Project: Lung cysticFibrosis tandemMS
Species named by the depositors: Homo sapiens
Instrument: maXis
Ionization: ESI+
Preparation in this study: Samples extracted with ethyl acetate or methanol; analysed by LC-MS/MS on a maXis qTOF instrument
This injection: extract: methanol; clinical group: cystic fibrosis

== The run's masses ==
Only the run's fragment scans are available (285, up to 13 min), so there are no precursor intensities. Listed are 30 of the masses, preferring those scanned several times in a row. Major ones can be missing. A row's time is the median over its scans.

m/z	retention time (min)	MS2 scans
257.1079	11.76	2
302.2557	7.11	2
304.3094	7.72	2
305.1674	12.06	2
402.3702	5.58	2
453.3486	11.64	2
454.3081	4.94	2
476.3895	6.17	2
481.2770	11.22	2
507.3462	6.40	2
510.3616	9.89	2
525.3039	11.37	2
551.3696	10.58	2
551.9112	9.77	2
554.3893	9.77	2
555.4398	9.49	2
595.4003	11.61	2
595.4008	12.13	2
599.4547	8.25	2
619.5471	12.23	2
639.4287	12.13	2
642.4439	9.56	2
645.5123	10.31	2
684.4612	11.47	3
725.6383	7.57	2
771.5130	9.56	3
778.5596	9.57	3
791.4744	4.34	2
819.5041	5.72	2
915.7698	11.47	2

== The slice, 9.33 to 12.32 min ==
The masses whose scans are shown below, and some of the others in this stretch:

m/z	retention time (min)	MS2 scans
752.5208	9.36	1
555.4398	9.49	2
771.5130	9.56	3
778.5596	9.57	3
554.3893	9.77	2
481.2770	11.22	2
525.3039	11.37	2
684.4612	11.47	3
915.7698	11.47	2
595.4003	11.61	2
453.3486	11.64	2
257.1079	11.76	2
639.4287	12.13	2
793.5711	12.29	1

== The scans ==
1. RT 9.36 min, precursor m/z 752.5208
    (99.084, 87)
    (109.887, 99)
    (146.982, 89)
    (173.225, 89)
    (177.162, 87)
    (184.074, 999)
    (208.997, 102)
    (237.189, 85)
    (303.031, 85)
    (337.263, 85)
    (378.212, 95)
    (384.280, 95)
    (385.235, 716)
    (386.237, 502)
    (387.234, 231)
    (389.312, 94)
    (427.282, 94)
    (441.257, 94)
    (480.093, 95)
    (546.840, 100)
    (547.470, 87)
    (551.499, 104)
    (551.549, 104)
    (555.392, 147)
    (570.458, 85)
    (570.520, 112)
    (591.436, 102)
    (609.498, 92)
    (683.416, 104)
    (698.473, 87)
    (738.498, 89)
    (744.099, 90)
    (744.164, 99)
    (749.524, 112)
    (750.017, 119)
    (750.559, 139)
Tentative composition C42H75NO8P+. Confidence 0.70.
Fragment ions: 698.473 C38H69NO8P+ loss of C4H6; 609.498 C37H70O4P+; 547.470 C35H63O4+; 441.257 C20H42O8P+; 387.234 C27H31O2+; 184.074 C5H15NO4P+

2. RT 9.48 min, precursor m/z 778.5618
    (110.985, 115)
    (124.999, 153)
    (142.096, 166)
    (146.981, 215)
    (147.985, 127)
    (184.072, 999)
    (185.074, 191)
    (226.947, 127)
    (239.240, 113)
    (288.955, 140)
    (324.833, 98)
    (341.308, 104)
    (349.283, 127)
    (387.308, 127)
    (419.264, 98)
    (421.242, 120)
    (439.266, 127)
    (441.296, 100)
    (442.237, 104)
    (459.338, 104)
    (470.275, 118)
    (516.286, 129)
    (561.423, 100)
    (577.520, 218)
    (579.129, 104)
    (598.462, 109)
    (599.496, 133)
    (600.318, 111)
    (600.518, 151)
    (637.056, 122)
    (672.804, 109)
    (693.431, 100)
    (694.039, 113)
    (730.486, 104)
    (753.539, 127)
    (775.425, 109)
Tentatively the lipid PS 35:0 (C41H80NO10P, [M+H]+). Confidence 0.58.
Fragment ions: 600.518 C35H70NO6+; 577.520 C37H69O4+; 441.296 C21H46O7P+; 184.072 C5H15NO4P+; 124.999 C2H6O4P+; 110.985 CH4O4P+

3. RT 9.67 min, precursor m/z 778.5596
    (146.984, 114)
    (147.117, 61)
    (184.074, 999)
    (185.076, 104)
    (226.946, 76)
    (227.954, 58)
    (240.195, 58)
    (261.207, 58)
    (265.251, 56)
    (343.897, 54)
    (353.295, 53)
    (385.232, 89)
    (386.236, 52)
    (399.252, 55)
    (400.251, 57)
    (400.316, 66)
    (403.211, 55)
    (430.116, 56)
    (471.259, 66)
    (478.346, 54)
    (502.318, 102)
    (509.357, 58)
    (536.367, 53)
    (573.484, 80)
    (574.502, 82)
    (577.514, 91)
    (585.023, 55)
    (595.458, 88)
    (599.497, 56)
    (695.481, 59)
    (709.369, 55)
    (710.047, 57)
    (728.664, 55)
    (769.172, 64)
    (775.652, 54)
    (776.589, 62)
Tentative composition C41H81NO10P+. This spectrum alone may not be enough to confirm it. Confidence 0.51.
Fragment ions: 695.481 C36H72O10P+ loss of C5H9N; 595.458 C35H63O7+; 574.502 C33H68NO6+; 536.367 C27H55NO7P+; 502.318 C22H49NO9P+; 265.251 C18H33O+; 261.207 C14H29O4+; 240.195 C14H26NO2+; 227.954 C3H3NO9P+; 147.117 C11H15+; 146.984 C4H4O4P+

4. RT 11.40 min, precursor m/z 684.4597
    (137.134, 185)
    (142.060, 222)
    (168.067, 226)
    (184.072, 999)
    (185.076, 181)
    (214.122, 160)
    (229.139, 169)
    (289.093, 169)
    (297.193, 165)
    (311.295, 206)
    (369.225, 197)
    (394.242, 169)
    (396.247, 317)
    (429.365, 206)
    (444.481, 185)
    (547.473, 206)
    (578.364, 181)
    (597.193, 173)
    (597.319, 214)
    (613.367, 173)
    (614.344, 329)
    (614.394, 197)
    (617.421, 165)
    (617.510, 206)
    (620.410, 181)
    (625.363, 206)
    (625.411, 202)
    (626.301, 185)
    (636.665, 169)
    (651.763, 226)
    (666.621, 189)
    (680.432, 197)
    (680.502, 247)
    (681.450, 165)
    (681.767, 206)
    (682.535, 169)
Tentative composition C37H67NO8P+.

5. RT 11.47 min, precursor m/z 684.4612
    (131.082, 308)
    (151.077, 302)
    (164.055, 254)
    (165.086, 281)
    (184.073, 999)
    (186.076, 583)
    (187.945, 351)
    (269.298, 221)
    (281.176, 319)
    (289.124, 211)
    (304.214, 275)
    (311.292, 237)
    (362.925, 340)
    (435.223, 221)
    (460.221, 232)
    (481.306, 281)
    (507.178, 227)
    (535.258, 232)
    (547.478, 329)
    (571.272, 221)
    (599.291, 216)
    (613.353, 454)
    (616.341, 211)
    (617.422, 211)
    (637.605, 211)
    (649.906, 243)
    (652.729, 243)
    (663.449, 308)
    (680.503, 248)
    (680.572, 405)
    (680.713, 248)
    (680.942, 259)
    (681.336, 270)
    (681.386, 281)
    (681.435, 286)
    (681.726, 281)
Tentative composition C37H67NO8P+.

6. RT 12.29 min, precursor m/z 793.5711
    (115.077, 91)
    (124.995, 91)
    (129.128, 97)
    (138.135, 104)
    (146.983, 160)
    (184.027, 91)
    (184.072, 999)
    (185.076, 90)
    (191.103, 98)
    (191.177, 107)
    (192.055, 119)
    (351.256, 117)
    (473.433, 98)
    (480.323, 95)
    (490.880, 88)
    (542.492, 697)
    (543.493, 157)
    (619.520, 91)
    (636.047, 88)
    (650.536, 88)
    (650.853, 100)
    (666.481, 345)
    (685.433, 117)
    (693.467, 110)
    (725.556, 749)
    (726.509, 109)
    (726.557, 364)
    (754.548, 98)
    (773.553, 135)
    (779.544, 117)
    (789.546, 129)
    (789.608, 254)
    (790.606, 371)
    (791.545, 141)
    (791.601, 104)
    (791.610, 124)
Tentatively the lipid PS 35:1 (C41H78NO10P, [M+NH4]+).

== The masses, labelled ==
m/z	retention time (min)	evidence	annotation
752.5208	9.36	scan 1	tentatively C42H75NO8P+
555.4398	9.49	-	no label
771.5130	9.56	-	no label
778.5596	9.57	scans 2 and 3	tentatively PS 35:0, C41H80NO10P [M+H]+
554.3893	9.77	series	probably a PEG-type polymer or detergent, one of a series with steps of C2H4O
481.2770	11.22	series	probably a PEG-type polymer or detergent, one of a series with steps of C2H4O
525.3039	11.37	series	probably a PEG-type polymer or detergent, one of a series with steps of C2H4O
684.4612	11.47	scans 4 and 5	tentatively C37H67NO8P+
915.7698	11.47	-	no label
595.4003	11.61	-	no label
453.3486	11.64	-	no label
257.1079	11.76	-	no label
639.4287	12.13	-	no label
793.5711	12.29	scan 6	tentatively PS 35:1, C41H78NO10P [M+NH4]+